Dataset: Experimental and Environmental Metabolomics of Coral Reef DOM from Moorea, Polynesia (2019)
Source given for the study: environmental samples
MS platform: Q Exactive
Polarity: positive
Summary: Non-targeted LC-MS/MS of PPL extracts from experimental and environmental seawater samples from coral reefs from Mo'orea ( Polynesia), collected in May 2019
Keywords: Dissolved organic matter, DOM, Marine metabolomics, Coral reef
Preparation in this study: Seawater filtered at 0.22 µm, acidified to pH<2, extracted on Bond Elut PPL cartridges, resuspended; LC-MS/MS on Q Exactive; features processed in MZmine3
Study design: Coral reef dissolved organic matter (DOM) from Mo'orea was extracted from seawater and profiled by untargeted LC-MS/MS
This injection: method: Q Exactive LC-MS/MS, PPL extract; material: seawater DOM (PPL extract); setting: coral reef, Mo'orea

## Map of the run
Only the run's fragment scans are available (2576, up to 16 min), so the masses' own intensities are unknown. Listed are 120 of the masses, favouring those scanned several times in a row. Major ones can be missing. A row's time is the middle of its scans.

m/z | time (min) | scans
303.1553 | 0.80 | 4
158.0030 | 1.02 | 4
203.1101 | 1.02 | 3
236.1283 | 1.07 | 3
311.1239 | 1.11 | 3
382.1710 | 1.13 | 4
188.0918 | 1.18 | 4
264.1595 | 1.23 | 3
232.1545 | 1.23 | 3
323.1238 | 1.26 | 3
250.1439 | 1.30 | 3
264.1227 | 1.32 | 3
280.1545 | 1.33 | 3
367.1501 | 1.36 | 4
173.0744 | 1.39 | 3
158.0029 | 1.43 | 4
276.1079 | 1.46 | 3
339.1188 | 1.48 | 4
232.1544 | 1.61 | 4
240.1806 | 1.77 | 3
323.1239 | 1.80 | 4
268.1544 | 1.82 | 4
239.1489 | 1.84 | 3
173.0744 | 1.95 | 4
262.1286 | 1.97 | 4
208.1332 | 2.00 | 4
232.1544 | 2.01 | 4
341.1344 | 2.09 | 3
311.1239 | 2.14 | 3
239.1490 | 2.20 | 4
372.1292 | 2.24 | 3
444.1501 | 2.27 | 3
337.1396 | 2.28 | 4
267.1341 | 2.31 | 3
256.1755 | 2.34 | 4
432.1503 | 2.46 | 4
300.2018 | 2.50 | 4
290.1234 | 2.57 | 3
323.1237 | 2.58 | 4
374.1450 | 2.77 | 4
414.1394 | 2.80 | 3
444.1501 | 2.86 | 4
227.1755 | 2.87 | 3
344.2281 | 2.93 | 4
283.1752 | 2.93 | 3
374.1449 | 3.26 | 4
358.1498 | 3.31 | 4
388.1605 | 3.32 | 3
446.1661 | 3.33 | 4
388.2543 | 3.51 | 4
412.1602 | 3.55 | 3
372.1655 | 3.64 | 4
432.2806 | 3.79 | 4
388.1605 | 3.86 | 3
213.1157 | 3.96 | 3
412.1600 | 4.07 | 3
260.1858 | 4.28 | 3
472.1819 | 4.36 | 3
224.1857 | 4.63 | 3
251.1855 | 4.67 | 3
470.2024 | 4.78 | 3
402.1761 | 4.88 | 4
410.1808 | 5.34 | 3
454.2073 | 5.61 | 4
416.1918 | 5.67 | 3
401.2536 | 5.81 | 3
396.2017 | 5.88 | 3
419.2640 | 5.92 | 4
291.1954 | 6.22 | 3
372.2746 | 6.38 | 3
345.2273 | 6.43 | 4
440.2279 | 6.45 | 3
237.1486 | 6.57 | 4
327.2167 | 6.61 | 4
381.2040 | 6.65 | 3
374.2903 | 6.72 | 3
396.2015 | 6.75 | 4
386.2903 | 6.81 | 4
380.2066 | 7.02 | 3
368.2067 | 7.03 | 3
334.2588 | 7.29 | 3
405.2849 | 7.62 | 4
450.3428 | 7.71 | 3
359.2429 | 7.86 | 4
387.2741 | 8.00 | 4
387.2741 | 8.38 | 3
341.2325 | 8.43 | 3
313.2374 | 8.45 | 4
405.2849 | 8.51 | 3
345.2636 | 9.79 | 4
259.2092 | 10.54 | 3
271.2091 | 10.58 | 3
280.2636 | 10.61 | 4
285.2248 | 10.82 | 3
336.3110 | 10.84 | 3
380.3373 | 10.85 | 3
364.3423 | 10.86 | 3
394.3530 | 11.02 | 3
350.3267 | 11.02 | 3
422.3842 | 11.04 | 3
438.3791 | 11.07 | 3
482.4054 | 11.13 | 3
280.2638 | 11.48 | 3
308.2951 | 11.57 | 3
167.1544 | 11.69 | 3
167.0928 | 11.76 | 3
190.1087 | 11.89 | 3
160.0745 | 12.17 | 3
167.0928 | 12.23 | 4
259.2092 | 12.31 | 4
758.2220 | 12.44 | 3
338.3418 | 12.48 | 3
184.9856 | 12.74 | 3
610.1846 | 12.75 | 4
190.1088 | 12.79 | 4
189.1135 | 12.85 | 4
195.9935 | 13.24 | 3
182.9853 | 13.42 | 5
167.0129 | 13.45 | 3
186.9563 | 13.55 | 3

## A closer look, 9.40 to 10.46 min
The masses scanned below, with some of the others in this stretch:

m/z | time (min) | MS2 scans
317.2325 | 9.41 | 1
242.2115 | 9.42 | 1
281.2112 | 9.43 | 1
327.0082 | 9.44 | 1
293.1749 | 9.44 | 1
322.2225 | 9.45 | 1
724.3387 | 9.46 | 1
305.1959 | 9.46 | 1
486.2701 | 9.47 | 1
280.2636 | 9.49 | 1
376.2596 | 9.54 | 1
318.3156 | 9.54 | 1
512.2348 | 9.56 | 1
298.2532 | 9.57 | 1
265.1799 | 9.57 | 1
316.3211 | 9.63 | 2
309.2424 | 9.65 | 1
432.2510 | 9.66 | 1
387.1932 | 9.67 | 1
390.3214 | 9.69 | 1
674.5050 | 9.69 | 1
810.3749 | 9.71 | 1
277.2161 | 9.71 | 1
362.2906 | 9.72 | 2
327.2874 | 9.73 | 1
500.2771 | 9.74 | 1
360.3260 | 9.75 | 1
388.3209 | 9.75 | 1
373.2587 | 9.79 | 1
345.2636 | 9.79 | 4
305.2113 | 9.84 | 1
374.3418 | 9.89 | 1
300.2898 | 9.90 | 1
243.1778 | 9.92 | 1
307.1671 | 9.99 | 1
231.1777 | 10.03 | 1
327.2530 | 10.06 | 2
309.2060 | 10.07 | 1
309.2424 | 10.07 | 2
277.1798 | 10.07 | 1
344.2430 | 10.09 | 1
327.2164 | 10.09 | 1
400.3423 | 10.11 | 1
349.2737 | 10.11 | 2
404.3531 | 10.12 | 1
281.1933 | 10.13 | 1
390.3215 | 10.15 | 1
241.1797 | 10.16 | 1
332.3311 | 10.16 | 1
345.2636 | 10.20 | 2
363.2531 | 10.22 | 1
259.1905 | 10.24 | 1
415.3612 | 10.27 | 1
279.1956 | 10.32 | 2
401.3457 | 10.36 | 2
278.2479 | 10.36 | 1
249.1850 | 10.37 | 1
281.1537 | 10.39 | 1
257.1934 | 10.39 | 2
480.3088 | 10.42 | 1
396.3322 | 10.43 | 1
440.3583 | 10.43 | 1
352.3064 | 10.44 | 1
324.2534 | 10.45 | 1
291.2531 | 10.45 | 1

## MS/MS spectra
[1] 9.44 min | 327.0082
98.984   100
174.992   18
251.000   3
Best ion formula, uncertain: C9H19Cl3O4P+. (p = 0.80).
Possible structures for C9H18Cl3O4P [M+H]+ (probability):
Tris(2-chloropropyl) phosphate, CC(Cl)COP(=O)(OCC(C)Cl)OCC(C)Cl: 0.39
Tris(1-chloro-2-propyl)phosphate, CC(CCl)OP(=O)(OC(C)CCl)OC(C)CCl: 0.17
bis(1-chloropropan-2-yl) 2-chloropropyl phosphate, CC(Cl)COP(=O)(OC(C)CCl)OC(C)CCl: 0.06
1-chloropropan-2-yl bis(2-chloropropyl) phosphate, CC(Cl)COP(=O)(OCC(C)Cl)OC(C)CCl: 0.04
Tris(3-chloropropyl) phosphate, O=P(OCCCCl)(OCCCCl)OCCCCl: 0.04
not listed: 0.30

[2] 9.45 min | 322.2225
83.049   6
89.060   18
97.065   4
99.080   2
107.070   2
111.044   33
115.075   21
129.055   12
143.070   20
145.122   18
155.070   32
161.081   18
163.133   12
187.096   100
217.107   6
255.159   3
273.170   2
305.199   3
Composition C15H32NO6+; not identified further. (p = 1.00).
Peak assignments:
83.049 C5H7O+
89.060 C4H9O2+
111.044 C6H7O2+
115.075 C6H11O2+
129.055 C6H9O3+
143.070 C7H11O3+
145.122 C8H17O2+
155.070 C8H11O3+
161.081 C7H13O4+
163.133 C8H19O3+

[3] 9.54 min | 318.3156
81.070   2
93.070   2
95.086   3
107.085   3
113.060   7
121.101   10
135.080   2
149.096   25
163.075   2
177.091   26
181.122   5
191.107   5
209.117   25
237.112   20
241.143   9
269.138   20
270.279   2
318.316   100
Low-mass fragments fit 121.101 C9H13+, 113.060 C6H9O2+, 107.085 C8H11+, 95.086 C7H11+, 93.070 C7H9+, 81.070 C6H9+.

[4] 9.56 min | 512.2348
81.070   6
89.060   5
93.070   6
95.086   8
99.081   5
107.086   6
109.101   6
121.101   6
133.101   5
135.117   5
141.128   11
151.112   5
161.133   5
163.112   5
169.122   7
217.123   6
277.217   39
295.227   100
Candidate ion formulas, none certain: C21H38NO13+, score 0.46; C22H42NO8S2+, score 0.10. Low-mass fragments fit 169.122 C10H17O2+, 163.112 C11H15O+, 151.112 C10H15O+, 141.128 C9H17O+, 133.101 C10H13+, 121.101 C9H13+, 109.101 C8H13+, 107.086 C8H11+, 95.086 C7H11+, 93.070 C7H9+, 81.070 C6H9+.

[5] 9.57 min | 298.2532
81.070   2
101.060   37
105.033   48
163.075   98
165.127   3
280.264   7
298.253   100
Best ion formula, uncertain: C21H32N+. Possibly formed in the source. Much of the strong signal is not assigned to this ion.

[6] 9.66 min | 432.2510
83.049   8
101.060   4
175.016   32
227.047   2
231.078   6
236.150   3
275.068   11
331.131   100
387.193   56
Candidate ion formulas, none certain: C21H39NO6P+, score 0.62. Under C21H39NO6P+: fragments: 387.193 C19H32O6P+, 331.131 C15H24O6P+, 275.068 C11H16O6P+, 231.078 C10H16O4P+, 175.016 C6H8O4P+, 83.049 C5H7O+. Precursor loses C2H7N to 387.193.

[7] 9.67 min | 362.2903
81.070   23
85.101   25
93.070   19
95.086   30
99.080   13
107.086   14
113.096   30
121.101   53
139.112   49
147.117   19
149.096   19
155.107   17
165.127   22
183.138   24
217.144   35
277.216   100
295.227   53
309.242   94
Tentatively the lipid FA 18:1;O3 methyl ester (C19H36O5, [M+NH4]+). (p = 0.56).
Peak assignments:
81.070 C6H9+
85.101 C6H13+
93.070 C7H9+
95.086 C7H11+
99.080 C6H11O+
107.086 C8H11+
113.096 C7H13O+
121.101 C9H13+
139.112 C9H15O+
147.117 C11H15+
149.096 C10H13O+
155.107 C9H15O2+
165.127 C11H17O+
183.138 C11H19O2+
217.144 C11H21O4+
277.216 C18H29O2+
295.227 C18H31O3+
309.242 C19H33O3+ loss of 2 H2O + NH3

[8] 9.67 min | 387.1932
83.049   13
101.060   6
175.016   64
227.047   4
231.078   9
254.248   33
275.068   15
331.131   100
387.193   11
Likely formula C21H26N2O5 ([M+H]+, ion C21H27N2O5+).

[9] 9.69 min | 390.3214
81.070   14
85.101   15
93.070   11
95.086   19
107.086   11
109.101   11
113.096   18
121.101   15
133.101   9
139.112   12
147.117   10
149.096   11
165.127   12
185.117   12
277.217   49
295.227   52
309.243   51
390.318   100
Candidate ion formulas, none certain: C21H44NO5+, score 0.83. Under C21H44NO5+: peaks explained: 309.243 C19H33O3+, 295.227 C18H31O3+, 277.217 C18H29O2+, 185.117 C10H17O3+, 165.127 C11H17O+, 149.096 C10H13O+, 147.117 C11H15+, 139.112 C9H15O+, 133.101 C10H13+, 121.101 C9H13+, 113.096 C7H13O+, 109.101 C8H13+, 107.086 C8H11+, 95.086 C7H11+, 93.070 C7H9+, 85.101 C6H13+, 81.070 C6H9+.

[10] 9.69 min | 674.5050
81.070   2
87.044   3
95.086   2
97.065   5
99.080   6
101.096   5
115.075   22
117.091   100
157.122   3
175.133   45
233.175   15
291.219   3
Likely PPG (11), CC(O)COC(C)COC(C)COC(C)COC(C)COC(C)COC(C)COC(C)COC(C)COC(C)COC(C)CO (C33H68O12, [M+NH4]+). (p = 0.71). Likely class: Organooxygen compounds.
Possible structures for C33H68O12 [M+NH4]+ (probability):
PPG (11), CC(O)COC(C)COC(C)COC(C)COC(C)COC(C)COC(C)COC(C)COC(C)COC(C)COC(C)CO: 0.71
not listed: 0.29
Peak assignments:
97.065 C6H9O+
99.080 C6H11O+
101.096 C6H13O+
115.075 C6H11O2+
117.091 C6H13O2+
175.133 C9H19O3+
233.175 C12H25O4+

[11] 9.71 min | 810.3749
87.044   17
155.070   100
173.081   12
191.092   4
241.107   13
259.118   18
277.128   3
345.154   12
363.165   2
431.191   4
Likely CC(O)CC(=O)OC(C)CC(=O)OC(C)CC(=O)OC(C)CC(=O)OC(C)CC(=O)OC(C)CC(=O)OC(C)CC(=O)OC(C)CC(=O)OC(C)CC(=O)O (C36H56O19, [M+NH4]+). (p = 0.75).
Possible structures for C36H56O19 [M+NH4]+ (probability):
CC(O)CC(=O)OC(C)CC(=O)OC(C)CC(=O)OC(C)CC(=O)OC(C)CC(=O)OC(C)CC(=O)OC(C)CC(=O)OC(C)CC(=O)OC(C)CC(=O)O: 0.75
not listed: 0.25
Peak assignments:
87.044 C4H7O2+
155.070 C8H11O3+
173.081 C8H13O4+
241.107 C12H17O5+
259.118 C12H19O6+
345.154 C16H25O8+

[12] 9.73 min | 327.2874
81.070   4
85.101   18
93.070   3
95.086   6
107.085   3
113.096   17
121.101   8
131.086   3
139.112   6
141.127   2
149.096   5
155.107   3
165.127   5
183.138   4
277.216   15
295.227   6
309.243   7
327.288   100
Low-mass fragments fit 155.107 C9H15O2+, 141.127 C9H17O+, 139.112 C9H15O+, 121.101 C9H13+, 113.096 C7H13O+, 107.085 C8H11+, 95.086 C7H11+, 93.070 C7H9+, 85.101 C6H13+, 81.070 C6H9+.

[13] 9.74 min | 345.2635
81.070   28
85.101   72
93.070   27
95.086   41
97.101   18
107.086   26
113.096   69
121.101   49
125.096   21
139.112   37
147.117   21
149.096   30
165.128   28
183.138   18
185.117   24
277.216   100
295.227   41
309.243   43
Elutes with scan 7, and the two masses fit one molecule, C19H36O5, as [M+NH4]+ there and [M+H]+ here. Tentatively the lipid FA 18:1;O3 methyl ester (C19H36O5, [M+H]+). (p = 0.54).
Peak assignments:
81.070 C6H9+
85.101 C6H13+
93.070 C7H9+
95.086 C7H11+
97.101 C7H13+
107.086 C8H11+
113.096 C7H13O+
121.101 C9H13+
125.096 C8H13O+
139.112 C9H15O+
147.117 C11H15+
149.096 C10H13O+
165.128 C11H17O+
183.138 C11H19O2+
185.117 C10H17O3+
277.216 C18H29O2+
295.227 C18H31O3+
309.243 C19H33O3+ loss of 2 H2O

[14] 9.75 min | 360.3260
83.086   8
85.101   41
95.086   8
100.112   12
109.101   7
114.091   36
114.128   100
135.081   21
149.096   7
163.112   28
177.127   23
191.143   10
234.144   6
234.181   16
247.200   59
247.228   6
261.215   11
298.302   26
Likely formula C24H41NO ([M+H]+, ion C24H42NO+). (p = 0.71).
Peak assignments:
83.086 C6H11+
85.101 C6H13+
95.086 C7H11+
100.112 C6H14N+
109.101 C8H13+
114.091 C6H12NO+
114.128 C7H16N+
135.081 C9H11O+
149.096 C10H13O+
163.112 C11H15O+
177.127 C12H17O+
191.143 C13H19O+

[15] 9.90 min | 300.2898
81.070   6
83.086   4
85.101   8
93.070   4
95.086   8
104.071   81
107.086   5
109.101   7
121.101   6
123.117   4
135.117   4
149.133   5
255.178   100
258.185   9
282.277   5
Composition C18H38NO2+; not identified further.

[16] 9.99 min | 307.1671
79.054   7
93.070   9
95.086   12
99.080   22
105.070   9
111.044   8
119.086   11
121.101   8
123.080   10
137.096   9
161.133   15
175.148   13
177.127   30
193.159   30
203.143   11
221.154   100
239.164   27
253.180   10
Candidate ion formulas, none certain: C14H28O5P+, score 0.17. Low-mass fragments fit 161.133 C12H17+, 137.096 C9H13O+, 123.080 C8H11O+, 121.101 C9H13+, 119.086 C9H11+, 111.044 C6H7O2+, 105.070 C8H9+, 99.080 C6H11O+, 95.086 C7H11+, 93.070 C7H9+, 79.054 C6H7+.

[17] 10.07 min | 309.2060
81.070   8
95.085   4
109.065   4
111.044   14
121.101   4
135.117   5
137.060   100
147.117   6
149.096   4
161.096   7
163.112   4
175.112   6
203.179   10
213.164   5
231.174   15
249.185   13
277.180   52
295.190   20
Likely formula C18H28O4 ([M+H]+, ion C18H29O4+). (p = 0.80).
Peak assignments:
81.070 C6H9+
111.044 C6H7O2+
135.117 C10H15+
137.060 C8H9O2+
147.117 C11H15+
149.096 C10H13O+
161.096 C11H13O+
175.112 C12H15O+
203.179 C15H23+
213.164 C16H21+
231.174 C16H23O+ loss of C2H6O3
249.185 C16H25O2+ loss of C2H4O2
277.180 C17H25O3+ loss of CH4O
295.190 C17H27O4+ loss of CH2

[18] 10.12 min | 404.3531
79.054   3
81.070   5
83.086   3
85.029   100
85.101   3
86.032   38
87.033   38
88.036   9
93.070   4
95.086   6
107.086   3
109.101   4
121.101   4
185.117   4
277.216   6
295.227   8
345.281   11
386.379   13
Best ion formula, uncertain: C26H46NO2+. Possibly formed in the source. (p = 0.55).
Peak assignments:
81.070 C6H9+
85.029 C4H5O2+
93.070 C7H9+
95.086 C7H11+
121.101 C9H13+
277.216 C18H29O2+

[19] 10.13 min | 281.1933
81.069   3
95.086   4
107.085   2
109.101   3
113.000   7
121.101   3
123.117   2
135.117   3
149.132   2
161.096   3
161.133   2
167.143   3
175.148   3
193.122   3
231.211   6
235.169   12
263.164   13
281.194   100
Low-mass fragments fit 167.143 C11H19O+, 161.133 C12H17+, 149.132 C11H17+, 135.117 C10H15+, 123.117 C9H15+, 121.101 C9H13+, 109.101 C8H13+, 107.085 C8H11+, 95.086 C7H11+.

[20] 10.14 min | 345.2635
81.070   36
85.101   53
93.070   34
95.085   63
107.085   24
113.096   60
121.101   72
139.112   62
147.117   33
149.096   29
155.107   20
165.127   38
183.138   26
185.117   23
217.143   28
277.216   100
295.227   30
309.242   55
Tentatively the lipid FA 18:1;O3 methyl ester (C19H36O5, [M+H]+). (p = 0.54).
Peak assignments:
81.070 C6H9+
85.101 C6H13+
93.070 C7H9+
95.085 C7H11+
107.085 C8H11+
113.096 C7H13O+
121.101 C9H13+
139.112 C9H15O+
147.117 C11H15+
149.096 C10H13O+
155.107 C9H15O2+
165.127 C11H17O+
183.138 C11H19O2+
185.117 C10H17O3+
217.143 C11H21O4+
277.216 C18H29O2+
295.227 C18H31O3+
309.242 C19H33O3+ loss of 2 H2O

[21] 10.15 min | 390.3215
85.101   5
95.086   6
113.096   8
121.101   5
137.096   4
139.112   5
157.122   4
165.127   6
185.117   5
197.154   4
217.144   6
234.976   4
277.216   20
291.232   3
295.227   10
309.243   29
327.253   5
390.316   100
Candidate ion formulas, none certain: C21H44NO5+, score 0.81. Under C21H44NO5+: assigned product ions: 327.253 C19H35O4+, 309.243 C19H33O3+, 295.227 C18H31O3+, 291.232 C19H31O2+, 277.216 C18H29O2+, 217.144 C11H21O4+, 197.154 C12H21O2+, 185.117 C10H17O3+, 165.127 C11H17O+, 157.122 C9H17O2+, 139.112 C9H15O+, 137.096 C9H13O+, 121.101 C9H13+, 113.096 C7H13O+, 95.086 C7H11+, 85.101 C6H13+.

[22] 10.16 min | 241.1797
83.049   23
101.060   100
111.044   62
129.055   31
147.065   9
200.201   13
[M+H-H2O]+ of C14H26O4; best candidate, uncertain: dibutyladipate, CCCCOC(=O)CCCCC(=O)OCCCC. (p = 0.52).
Possible structures for C14H26O4 [M+H-H2O]+ (probability):
dibutyladipate, CCCCOC(=O)CCCCC(=O)OCCCC: 0.52
Diisobutyl adipate, CC(C)COC(=O)CCCCC(=O)OCC(C)C: 0.10
6-octoxy-6-oxohexanoic acid, CCCCCCCCOC(=O)CCCCC(=O)O: 0.05
Mono(2-ethylhexyl) adipate, CCCCC(CC)COC(=O)CCCCC(=O)O: 0.05
not listed: 0.28
Peak assignments:
83.049 C5H7O+
101.060 C5H9O2+
111.044 C6H7O2+
129.055 C6H9O3+

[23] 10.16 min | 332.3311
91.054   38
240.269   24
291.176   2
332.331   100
Tentatively Benzyl-dimethyl-tetradecylammonium, CCCCCCCCCCCCCC[N+](C)(C)Cc1ccccc1 or a related isomer (C23H42N, [M]+). (p = 0.69). Likely class: Benzene and substituted derivatives.
Peak assignments:
91.054 C7H7+
240.269 C16H34N+ loss of C7H8
332.331 C23H42N+ precursor

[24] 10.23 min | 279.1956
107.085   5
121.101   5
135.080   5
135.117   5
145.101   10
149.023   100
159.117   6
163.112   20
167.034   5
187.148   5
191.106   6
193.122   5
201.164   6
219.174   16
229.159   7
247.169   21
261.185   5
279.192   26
Composition C17H27O3+; not identified further.

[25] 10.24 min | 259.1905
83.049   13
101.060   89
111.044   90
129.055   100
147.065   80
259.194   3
Likely Mono(2-ethylhexyl) adipate, CCCCC(CC)COC(=O)CCCCC(=O)O or a close isomer (C14H26O4, [M+H]+). (p = 0.82). Likely class: Fatty Acyls.
Possible structures for C14H26O4 [M+H]+ (probability):
Mono(2-ethylhexyl) adipate, CCCCC(CC)COC(=O)CCCCC(=O)O: 0.20
Diisobutyl adipate, CC(C)COC(=O)CCCCC(=O)OCC(C)C: 0.04
not listed: 0.76
Peak assignments:
83.049 C5H7O+
101.060 C5H9O2+
111.044 C6H7O2+
129.055 C6H9O3+
147.065 C6H11O4+

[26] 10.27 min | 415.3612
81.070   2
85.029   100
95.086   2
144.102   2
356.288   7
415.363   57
Likely the lipid CAR 17:0 (C24H48NO4, [M]+). The selected precursor is its M+1 isotope peak. (p = 0.78)

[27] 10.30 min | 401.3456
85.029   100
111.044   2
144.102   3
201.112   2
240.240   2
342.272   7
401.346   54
Best ion formula, uncertain: C23H46NO4+. (p = 0.86) Likely class: Fatty Acyls. The selected precursor is its M+1 isotope peak.

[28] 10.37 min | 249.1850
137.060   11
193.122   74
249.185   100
Likely 3',5'-Bis(tert-butyl)-4'-hydroxyacetophenone, CC(=O)c1cc(C(C)(C)C)c(O)c(C(C)(C)C)c1 (C16H24O2, [M+H]+). (p = 0.86).
Possible structures for C16H24O2 [M+H]+ (probability):
3',5'-Bis(tert-butyl)-4'-hydroxyacetophenone, CC(=O)c1cc(C(C)(C)C)c(O)c(C(C)(C)C)c1: 0.86
1-(3,5-dibutyl-4-hydroxyphenyl)ethanone, CCCCc1cc(C(C)=O)cc(CCCC)c1O: 0.04
not listed: 0.10
Peak assignments:
137.060 C8H9O2+
193.122 C12H17O2+ loss of C4H8
249.185 C16H25O2+ precursor

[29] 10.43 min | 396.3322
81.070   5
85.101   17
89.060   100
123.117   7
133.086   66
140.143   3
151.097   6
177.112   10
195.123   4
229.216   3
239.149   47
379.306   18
Tentatively 2-[2-[2-[2-(2-decoxyethoxy)ethoxy]ethoxy]ethoxy]ethanol, CCCCCCCCCCOCCOCCOCCOCCOCCO or a related isomer (C20H42O6, [M+NH4]+). (p = 0.50). Likely class: Organooxygen compounds.
Peak assignments:
81.070 C6H9+
85.101 C6H13+
89.060 C4H9O2+
123.117 C9H15+
133.086 C6H13O3+
151.097 C6H15O4+
177.112 C8H17O4+
195.123 C8H19O5+
239.149 C10H23O6+
379.306 C20H43O6+ loss of NH3

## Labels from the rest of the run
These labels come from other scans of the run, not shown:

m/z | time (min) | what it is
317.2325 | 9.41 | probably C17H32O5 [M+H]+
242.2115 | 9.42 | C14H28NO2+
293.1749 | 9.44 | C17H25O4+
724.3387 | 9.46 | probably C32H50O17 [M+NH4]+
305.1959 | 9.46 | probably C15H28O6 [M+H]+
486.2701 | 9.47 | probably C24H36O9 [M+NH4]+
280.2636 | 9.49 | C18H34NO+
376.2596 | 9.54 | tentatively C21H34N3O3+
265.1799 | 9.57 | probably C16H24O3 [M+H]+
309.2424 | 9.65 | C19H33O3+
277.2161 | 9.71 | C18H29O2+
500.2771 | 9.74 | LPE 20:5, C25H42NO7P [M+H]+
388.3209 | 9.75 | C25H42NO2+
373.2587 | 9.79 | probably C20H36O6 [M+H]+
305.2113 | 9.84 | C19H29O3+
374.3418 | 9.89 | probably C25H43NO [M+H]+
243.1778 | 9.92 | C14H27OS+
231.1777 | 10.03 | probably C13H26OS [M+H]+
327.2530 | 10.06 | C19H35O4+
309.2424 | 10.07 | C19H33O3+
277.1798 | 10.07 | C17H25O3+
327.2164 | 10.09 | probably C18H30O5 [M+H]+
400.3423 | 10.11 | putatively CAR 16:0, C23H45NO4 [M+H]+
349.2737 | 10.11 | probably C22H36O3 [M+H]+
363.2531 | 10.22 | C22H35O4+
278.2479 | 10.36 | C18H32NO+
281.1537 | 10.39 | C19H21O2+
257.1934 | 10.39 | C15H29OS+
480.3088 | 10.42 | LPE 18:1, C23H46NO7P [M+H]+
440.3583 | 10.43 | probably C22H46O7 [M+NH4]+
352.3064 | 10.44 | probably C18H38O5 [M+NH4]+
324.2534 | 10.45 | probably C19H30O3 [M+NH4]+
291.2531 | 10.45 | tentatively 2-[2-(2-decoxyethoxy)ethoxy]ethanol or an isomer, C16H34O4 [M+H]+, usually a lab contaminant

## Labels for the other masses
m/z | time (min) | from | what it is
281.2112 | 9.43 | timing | probably [M+H-2H2O]+ of the molecule that gives 317.2325 (C17H32O5)
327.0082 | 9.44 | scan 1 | tentatively C9H19Cl3O4P+
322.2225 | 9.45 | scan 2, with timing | probably [M+NH4]+ of the molecule that gives 305.1959 (C15H28O6)
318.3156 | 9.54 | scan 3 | not assigned
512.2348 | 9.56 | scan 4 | not assigned
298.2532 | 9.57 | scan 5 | tentatively C21H32N+ (the spectrum may be mixed)
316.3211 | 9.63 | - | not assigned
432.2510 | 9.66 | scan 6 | not assigned
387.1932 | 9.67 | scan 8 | probably C21H26N2O5 [M+H]+
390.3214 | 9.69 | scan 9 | not assigned
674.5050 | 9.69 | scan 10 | likely PPG (11), C33H68O12 [M+NH4]+, usually a lab contaminant
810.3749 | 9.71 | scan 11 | likely CC(O)CC(=O)OC(C)CC(=O)OC(C)CC(=O)OC(C)CC(=O)OC(C)CC(=O)OC(C)CC(=O)OC(C)CC(=O)OC(C)CC(=O)OC(C)CC(=O)O, C36H56O19 [M+NH4]+, usually a lab contaminant
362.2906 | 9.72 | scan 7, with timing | probably [M+NH4]+ of the molecule that gives 345.2636 (tentatively FA 18:1;O3 methyl ester)
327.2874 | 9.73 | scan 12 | not assigned
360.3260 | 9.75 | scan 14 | probably C24H41NO [M+H]+
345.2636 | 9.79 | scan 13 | tentatively FA 18:1;O3 methyl ester, C19H36O5 [M+H]+
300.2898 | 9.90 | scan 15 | probably C18H38NO2+
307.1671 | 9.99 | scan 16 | not assigned
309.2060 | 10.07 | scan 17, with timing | probably [M+H-H2O]+ of the molecule that gives 327.2164 (C18H30O5)
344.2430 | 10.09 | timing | probably [M+NH4]+ of the molecule that gives 327.2164 (C18H30O5)
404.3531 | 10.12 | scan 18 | tentatively C26H46NO2+
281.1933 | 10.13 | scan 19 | not assigned
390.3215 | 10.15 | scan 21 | not assigned
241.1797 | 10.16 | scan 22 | tentatively dibutyladipate, C14H26O4 [M+H-H2O]+, usually a lab contaminant
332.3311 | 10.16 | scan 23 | tentatively Benzyl-dimethyl-tetradecylammonium or an isomer, C23H42N [M]+, usually a lab contaminant
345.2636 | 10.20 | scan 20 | tentatively FA 18:1;O3 methyl ester, C19H36O5 [M+H]+
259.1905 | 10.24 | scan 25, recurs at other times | likely Mono(2-ethylhexyl) adipate or an isomer, C14H26O4 [M+H]+, usually a lab contaminant (perhaps background, or a peak's tail)
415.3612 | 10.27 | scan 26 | perhaps an isotope peak of C24H48NO4+
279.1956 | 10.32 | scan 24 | probably C17H27O3+
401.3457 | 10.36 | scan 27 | perhaps an isotope peak of C23H46NO4+
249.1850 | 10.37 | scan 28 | likely 3',5'-Bis(tert-butyl)-4'-hydroxyacetophenone, C16H24O2 [M+H]+, usually a lab contaminant
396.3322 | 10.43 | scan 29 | tentatively 2-[2-[2-[2-(2-decoxyethoxy)ethoxy]ethoxy]ethoxy]ethanol or an isomer, C20H42O6 [M+NH4]+, usually a lab contaminant

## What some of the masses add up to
- At 9.41 min, 2 masses probably come from one molecule, C17H32O5: 317.2325 [M+H]+ and 281.2112 [M+H-2H2O]+.
- At 9.46 min, 2 masses probably come from one molecule, C15H28O6: 305.1959 [M+H]+ and 322.2225 [M+NH4]+.
- At 9.79 min, 2 masses probably come from one molecule, tentatively FA 18:1;O3 methyl ester (C19H36O5): 345.2636 [M+H]+ and 362.2906 [M+NH4]+.
- At 10.09 min, 3 masses probably come from one molecule, C18H30O5: 327.2164 [M+H]+, 344.2430 [M+NH4]+ and 309.2060 [M+H-H2O]+.